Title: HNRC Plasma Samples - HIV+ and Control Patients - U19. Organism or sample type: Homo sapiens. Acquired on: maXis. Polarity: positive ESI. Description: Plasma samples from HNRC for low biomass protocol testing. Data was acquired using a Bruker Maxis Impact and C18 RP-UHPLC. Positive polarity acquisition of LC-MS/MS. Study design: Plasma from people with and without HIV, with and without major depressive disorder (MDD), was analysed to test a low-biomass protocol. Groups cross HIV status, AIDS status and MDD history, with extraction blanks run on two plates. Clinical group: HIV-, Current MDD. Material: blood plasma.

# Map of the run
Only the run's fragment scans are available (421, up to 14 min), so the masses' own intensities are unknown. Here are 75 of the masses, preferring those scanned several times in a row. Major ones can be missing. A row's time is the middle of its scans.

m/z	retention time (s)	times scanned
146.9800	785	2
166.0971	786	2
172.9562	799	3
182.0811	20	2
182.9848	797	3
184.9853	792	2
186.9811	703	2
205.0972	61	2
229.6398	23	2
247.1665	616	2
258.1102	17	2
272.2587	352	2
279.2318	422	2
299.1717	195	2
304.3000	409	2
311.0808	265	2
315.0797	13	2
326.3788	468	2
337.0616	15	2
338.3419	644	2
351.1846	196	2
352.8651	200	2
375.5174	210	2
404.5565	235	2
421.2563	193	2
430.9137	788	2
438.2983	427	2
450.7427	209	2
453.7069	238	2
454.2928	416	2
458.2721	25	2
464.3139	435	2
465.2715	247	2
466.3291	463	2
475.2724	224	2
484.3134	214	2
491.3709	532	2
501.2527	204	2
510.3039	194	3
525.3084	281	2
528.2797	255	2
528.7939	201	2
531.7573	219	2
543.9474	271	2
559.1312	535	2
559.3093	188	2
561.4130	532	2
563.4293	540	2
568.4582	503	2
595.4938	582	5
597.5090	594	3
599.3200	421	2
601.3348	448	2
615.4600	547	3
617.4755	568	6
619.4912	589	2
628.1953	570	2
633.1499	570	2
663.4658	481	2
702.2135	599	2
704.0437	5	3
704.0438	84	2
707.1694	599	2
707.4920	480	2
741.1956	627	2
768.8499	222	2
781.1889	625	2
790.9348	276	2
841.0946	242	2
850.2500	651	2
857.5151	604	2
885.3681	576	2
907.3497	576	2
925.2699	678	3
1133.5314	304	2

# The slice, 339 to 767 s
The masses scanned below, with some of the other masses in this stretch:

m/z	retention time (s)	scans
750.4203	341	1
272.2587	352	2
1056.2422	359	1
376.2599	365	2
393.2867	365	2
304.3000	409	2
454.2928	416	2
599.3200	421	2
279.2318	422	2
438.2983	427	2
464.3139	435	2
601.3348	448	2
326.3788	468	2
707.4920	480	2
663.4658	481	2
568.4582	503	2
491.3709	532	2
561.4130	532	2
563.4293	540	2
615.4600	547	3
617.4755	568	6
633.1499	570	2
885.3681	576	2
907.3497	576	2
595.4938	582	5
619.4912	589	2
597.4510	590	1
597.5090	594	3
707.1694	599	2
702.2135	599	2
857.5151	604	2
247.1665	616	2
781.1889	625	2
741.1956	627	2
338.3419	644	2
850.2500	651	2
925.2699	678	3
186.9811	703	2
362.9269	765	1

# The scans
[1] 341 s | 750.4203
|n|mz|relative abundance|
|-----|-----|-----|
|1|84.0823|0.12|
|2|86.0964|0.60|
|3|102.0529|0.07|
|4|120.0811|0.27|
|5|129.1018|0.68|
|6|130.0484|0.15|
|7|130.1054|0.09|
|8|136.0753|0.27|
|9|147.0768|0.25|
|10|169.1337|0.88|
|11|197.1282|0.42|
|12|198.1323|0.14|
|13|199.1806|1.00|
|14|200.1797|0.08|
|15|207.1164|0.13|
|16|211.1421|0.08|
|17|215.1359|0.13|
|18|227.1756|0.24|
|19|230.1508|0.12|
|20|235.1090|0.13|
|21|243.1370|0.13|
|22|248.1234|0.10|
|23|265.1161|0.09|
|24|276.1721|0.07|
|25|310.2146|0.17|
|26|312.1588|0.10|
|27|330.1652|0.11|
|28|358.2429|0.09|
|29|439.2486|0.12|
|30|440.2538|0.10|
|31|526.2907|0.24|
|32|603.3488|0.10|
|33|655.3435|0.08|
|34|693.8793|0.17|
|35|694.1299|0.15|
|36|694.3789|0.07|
Fragments with one fitting formula: 169.1337 C9H17N2O+, 147.0768 C5H11N2O3+, 136.0753 C8H10NO+, 129.1018 C6H13N2O+, 120.0811 C8H10N+, 86.0964 C5H12N+. Often a marker: 136.0753 (tyrosine immonium), 120.0811 (phenylalanine immonium), 86.0964 (leucine or isoleucine immonium); isomers are possible.

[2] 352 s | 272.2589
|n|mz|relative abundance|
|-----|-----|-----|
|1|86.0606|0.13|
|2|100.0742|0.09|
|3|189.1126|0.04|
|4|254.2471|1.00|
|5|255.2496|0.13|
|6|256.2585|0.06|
Ion C16H34NO2+, likely [M+H]+ of C16H33NO2; structure open. Estimated probability 0.81.
Peaks:
  86.0606 C4H8NO+
  254.2471 C16H32NO+ (loss of H2O)
Chance of each structure for C16H33NO2 [M+H]+:
  CCCCCCCCCCCCN1CCOC(O)C1 (in silico): 11%
  other: 89%

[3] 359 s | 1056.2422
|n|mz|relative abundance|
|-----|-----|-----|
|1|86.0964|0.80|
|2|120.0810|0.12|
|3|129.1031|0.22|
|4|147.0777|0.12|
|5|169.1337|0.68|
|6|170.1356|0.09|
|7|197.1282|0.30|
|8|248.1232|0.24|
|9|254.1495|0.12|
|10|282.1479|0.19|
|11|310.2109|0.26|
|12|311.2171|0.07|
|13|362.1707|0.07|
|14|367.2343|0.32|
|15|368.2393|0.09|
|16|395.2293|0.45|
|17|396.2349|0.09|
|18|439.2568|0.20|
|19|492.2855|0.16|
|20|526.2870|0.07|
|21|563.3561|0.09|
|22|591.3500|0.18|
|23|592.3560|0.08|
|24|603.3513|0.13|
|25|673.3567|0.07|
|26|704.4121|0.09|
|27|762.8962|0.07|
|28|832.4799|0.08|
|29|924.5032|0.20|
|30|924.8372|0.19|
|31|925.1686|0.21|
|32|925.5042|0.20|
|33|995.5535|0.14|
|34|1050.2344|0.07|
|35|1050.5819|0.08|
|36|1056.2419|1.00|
Fragments with one fitting formula: 169.1337 C9H17N2O+, 120.0810 C8H10N+, 86.0964 C5H12N+. Often a marker: 120.0810 (phenylalanine immonium), 86.0964 (leucine or isoleucine immonium); isomers are possible.

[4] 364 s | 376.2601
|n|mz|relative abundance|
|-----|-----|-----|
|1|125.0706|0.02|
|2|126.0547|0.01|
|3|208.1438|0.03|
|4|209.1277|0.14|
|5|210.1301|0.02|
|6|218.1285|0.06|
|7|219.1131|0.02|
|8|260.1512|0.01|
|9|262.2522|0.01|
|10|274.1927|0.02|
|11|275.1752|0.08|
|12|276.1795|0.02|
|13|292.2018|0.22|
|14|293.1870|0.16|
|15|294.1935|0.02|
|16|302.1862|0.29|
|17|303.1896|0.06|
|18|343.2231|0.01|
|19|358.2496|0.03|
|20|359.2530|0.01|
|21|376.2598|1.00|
[M+H]+ of C21H33N3O3, probably CC(C)(C)C(=O)Nc1cc(NC(=O)C(C)(C)C)cc(NC(=O)C(C)(C)C)c1. Estimated probability 0.70. Class: Benzene and substituted derivatives.
Peaks:
  125.0706 C6H9N2O+
  126.0547 C6H8NO2+
  208.1438 C11H18N3O+
  209.1277 C11H17N2O2+
  218.1285 C12H16N3O+
  219.1131 C12H15N2O2+
  275.1752 C16H23N2O2+
  292.2018 C16H26N3O2+ (loss of C5H8O)
  302.1862 C17H24N3O2+ (loss of C4H10O)
  358.2496 C21H32N3O2+ (loss of H2O)
  376.2598 C21H34N3O3+ precursor
Chance of each structure for C21H33N3O3 [M+H]+:
  CC(C)(C)C(=O)Nc1cc(NC(=O)C(C)(C)C)cc(NC(=O)C(C)(C)C)c1: 70%
  other: 30%

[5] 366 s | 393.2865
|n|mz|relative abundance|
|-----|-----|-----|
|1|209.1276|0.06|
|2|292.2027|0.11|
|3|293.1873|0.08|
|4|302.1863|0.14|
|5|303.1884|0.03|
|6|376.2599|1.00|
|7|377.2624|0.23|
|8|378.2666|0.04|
Elutes with scan 4, and the two masses fit one molecule, C21H33N3O3, as [M+H]+ there and [M+NH4]+ here. [M+NH4]+ of C21H33N3O3; best candidate, uncertain: CC(C)(C)C(=O)Nc1cc(NC(=O)C(C)(C)C)cc(NC(=O)C(C)(C)C)c1. Estimated probability 0.67. Class: Benzene and substituted derivatives.
Peaks:
  209.1276 C11H17N2O2+
  302.1863 C19H26O3+•
  376.2599 C21H34N3O3+ (loss of NH3)
Chance of each structure for C21H33N3O3 [M+NH4]+:
  CC(C)(C)C(=O)Nc1cc(NC(=O)C(C)(C)C)cc(NC(=O)C(C)(C)C)c1: 67%
  N-[3,5-bis(2-methylbutanoylamino)phenyl]-2-methylbutanamide, CCC(C)C(=O)Nc1cc(NC(=O)C(C)CC)cc(NC(=O)C(C)CC)c1: 5%
  other: 28%

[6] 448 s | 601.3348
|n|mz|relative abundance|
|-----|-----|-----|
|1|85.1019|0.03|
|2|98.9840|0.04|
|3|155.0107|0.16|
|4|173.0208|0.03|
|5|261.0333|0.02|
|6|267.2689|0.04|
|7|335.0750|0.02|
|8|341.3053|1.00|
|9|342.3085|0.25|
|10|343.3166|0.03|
Probably LPI 18:0, C27H53O12P, as [M+H]+. Estimated probability 0.78.
Peaks:
  98.9840 H4O4P+
  155.0107 C3H8O5P+
  267.2689 C18H35O+
  341.3053 C21H41O3+

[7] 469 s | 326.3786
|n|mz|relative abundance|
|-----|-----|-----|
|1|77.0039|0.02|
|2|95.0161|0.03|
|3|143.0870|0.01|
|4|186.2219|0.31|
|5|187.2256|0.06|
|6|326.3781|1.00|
Likely Didecyl-dimethylammonium, CCCCCCCCCC[N+](C)(C)CCCCCCCCCC or a close isomer (C22H48N, [M]+). Estimated probability 0.86. Class: Organonitrogen compounds.
Peaks:
  186.2219 C12H28N+
  326.3781 C22H48N+ precursor

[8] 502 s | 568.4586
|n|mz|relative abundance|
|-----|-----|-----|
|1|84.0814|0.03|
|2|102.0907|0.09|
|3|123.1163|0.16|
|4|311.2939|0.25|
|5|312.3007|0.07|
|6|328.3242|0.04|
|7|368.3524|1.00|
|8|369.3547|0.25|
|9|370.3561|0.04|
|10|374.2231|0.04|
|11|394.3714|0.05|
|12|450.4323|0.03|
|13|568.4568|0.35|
Ion C33H62NO6+, likely [M+H]+ of C33H61NO6; structure open. Estimated probability 0.85.
Peaks:
  102.0907 C5H12NO+
  123.1163 C9H15+
  311.2939 C20H39O2+
  368.3524 C23H46NO2+
  568.4568 C33H62NO6+ precursor
Chance of each structure for C33H61NO6 [M+H]+:
  CCCCCCCCCCCCCCCCCC(=O)OCCN1C(C)(C)CC(OC(=O)CCC(=O)O)CC1(C)C (in silico): 21%
  other: 79%

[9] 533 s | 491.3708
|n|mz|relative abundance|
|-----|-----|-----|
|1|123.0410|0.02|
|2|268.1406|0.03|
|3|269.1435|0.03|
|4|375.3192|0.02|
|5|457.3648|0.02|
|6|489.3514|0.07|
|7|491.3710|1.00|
Tentative composition C28H52NaO5+. Another ion of the same compound would help confirm this.

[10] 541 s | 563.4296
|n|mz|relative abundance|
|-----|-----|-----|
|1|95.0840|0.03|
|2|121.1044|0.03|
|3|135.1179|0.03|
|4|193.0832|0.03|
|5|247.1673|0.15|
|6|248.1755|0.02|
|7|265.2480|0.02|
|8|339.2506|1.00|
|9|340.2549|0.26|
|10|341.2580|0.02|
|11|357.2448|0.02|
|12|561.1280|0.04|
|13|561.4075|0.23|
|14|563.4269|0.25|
Ion C32H60NaO6+, likely [M+Na]+ of C32H60O6; structure open. This scan alone may not settle the call. Estimated probability 0.71.
Peaks:
  247.1673 C14H24NaO2+
  339.2506 C18H36NaO4+
  563.4269 C32H60NaO6+ precursor

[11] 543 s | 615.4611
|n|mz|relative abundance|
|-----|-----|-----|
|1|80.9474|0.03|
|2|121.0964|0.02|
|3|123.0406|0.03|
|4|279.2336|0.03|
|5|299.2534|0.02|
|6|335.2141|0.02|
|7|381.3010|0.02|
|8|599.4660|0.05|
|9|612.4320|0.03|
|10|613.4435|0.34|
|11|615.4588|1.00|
Tentative composition C36H64NaO6+. This scan alone may not settle the call.

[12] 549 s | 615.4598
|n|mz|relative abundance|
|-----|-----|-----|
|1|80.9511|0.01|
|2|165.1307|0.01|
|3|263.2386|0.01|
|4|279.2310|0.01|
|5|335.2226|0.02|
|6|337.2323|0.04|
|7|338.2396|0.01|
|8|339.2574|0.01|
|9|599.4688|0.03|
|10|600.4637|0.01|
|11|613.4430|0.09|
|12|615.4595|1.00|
Tentative composition C36H64NaO6+. This scan alone may not settle the call.

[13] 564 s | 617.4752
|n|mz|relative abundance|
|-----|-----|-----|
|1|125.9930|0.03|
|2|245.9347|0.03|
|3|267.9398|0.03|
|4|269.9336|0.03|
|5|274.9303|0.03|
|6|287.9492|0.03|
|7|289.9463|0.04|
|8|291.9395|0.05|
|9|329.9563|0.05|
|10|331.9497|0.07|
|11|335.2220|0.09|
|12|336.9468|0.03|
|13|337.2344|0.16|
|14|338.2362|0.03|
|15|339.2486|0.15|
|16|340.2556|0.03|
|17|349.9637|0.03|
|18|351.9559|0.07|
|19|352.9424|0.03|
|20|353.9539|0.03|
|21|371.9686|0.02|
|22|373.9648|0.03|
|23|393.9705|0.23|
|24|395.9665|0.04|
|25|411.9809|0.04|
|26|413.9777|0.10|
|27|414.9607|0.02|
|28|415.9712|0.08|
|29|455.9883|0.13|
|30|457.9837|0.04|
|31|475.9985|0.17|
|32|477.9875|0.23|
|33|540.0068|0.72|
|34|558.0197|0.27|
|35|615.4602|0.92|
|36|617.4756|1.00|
Tentative composition C36H66NaO6+. This scan alone may not settle the call.

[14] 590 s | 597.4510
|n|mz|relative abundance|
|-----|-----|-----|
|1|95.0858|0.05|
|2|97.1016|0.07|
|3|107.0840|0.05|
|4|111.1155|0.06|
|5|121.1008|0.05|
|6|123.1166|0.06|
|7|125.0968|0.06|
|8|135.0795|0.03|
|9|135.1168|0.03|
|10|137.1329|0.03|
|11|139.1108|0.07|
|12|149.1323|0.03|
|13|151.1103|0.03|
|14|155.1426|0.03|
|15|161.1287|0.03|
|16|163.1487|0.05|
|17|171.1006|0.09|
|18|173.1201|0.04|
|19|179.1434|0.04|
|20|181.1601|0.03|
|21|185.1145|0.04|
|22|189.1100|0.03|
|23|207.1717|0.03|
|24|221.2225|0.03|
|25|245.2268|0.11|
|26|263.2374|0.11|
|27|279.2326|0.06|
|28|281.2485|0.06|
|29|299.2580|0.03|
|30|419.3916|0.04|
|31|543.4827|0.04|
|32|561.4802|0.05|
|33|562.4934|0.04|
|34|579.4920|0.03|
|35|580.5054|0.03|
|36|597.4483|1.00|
Tentative composition C38H61O5+. Estimated probability 0.80.
Peaks:
  95.0858 C7H11+
  97.1016 C7H13+
  121.1008 C9H13+
  123.1166 C9H15+
  125.0968 C8H13O+
  135.0795 C9H11O+
  135.1168 C10H15+
  137.1329 C10H17+
  139.1108 C9H15O+
  149.1323 C11H17+
  155.1426 C10H19O+
  163.1487 C12H19+
  171.1006 C9H15O3+
  179.1434 C12H19O+
  245.2268 C18H29+
  263.2374 C18H31O+
  279.2326 C18H31O2+
  299.2580 C18H35O3+
  597.4483 C38H61O5+ precursor

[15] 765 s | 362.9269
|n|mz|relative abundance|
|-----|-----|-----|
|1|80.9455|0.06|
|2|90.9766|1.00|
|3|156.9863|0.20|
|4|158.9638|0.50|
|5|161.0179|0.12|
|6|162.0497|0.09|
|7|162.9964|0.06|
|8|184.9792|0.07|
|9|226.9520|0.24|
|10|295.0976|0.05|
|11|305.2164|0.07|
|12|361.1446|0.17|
Likely salt cluster ion. Estimated probability 0.80.

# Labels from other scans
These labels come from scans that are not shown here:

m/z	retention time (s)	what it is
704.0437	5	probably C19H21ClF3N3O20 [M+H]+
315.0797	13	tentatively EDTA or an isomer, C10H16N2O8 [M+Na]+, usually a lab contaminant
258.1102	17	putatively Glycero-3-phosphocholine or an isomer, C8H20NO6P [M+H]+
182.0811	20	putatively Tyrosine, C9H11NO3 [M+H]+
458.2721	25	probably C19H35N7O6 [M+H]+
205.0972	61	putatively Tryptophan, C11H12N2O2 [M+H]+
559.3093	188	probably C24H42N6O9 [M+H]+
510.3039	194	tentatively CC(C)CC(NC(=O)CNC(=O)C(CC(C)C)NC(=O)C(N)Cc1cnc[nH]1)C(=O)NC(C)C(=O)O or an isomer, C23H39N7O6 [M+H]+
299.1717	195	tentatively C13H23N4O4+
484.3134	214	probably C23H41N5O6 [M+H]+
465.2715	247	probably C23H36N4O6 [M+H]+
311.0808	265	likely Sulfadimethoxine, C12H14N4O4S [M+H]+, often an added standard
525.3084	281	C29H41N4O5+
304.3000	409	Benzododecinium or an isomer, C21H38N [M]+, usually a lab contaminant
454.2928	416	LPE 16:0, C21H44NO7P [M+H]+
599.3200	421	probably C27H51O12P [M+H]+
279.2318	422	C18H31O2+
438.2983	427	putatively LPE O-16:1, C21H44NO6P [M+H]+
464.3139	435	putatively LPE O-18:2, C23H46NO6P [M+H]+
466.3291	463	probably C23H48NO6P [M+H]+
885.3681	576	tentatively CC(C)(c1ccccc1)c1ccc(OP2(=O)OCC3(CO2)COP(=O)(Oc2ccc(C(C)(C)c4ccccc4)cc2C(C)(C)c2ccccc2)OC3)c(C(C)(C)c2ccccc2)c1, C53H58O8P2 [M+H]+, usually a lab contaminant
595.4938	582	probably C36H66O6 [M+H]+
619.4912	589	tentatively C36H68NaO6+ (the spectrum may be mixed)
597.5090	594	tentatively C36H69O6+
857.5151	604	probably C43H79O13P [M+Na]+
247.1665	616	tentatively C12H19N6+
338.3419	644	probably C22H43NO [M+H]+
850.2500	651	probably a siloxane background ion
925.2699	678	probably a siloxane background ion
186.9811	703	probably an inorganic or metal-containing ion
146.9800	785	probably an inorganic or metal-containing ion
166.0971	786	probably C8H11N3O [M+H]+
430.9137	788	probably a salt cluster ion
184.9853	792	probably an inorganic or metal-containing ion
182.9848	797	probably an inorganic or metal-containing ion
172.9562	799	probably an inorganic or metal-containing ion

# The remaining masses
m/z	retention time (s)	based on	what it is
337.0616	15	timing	probably [M+2Na-H]+ of the molecule that gives 315.0797 (tentatively EDTA or an isomer), usually a lab contaminant
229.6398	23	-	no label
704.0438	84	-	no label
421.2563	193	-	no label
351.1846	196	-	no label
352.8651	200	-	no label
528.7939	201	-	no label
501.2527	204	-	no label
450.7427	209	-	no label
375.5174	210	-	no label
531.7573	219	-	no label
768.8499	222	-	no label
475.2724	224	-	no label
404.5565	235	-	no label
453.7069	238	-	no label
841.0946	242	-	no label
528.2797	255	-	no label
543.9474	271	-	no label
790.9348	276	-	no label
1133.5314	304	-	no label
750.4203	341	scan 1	no label
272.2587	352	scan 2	probably C16H33NO2 [M+H]+
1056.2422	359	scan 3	no label
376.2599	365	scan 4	likely CC(C)(C)C(=O)Nc1cc(NC(=O)C(C)(C)C)cc(NC(=O)C(C)(C)C)c1, C21H33N3O3 [M+H]+, usually a lab contaminant
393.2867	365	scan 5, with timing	probably [M+NH4]+ of the molecule that gives 376.2599 (C21H33N3O3), usually a lab contaminant
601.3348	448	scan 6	likely LPI 18:0, C27H53O12P [M+H]+
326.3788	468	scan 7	likely Didecyl-dimethylammonium or an isomer, C22H48N [M]+, usually a lab contaminant
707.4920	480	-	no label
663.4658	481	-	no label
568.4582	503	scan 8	probably C33H61NO6 [M+H]+
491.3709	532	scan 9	tentatively C28H52NaO5+
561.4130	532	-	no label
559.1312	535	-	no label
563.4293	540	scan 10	probably C32H60O6 [M+Na]+
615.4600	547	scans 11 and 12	tentatively C36H64NaO6+
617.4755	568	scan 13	tentatively C36H66NaO6+
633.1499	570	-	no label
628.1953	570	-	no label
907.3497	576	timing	probably [M+Na]+ of the molecule that gives 885.3681 (C53H58O8P2), usually a lab contaminant
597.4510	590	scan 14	tentatively C38H61O5+
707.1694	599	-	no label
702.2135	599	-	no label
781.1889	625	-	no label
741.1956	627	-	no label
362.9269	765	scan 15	probably a salt cluster ion

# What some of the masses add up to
- At 13 s, 2 masses probably come from one molecule, tentatively EDTA or an isomer (C10H16N2O8), usually a lab contaminant: 315.0797 [M+Na]+ and 337.0616 [M+2Na-H]+.
- At 365 s, 2 masses probably come from one molecule, likely CC(C)(C)C(=O)Nc1cc(NC(=O)C(C)(C)C)cc(NC(=O)C(C)(C)C)c1 (C21H33N3O3), usually a lab contaminant: 376.2599 [M+H]+ and 393.2867 [M+NH4]+.
- At 576 s, 2 masses probably come from one molecule, tentatively CC(C)(c1ccccc1)c1ccc(OP2(=O)OCC3(CO2)COP(=O)(Oc2ccc(C(C)(C)c4ccccc4)cc2C(C)(C)c2ccccc2)OC3)c(C(C)(C)c2ccccc2)c1 (C53H58O8P2), usually a lab contaminant: 885.3681 [M+H]+ and 907.3497 [M+Na]+.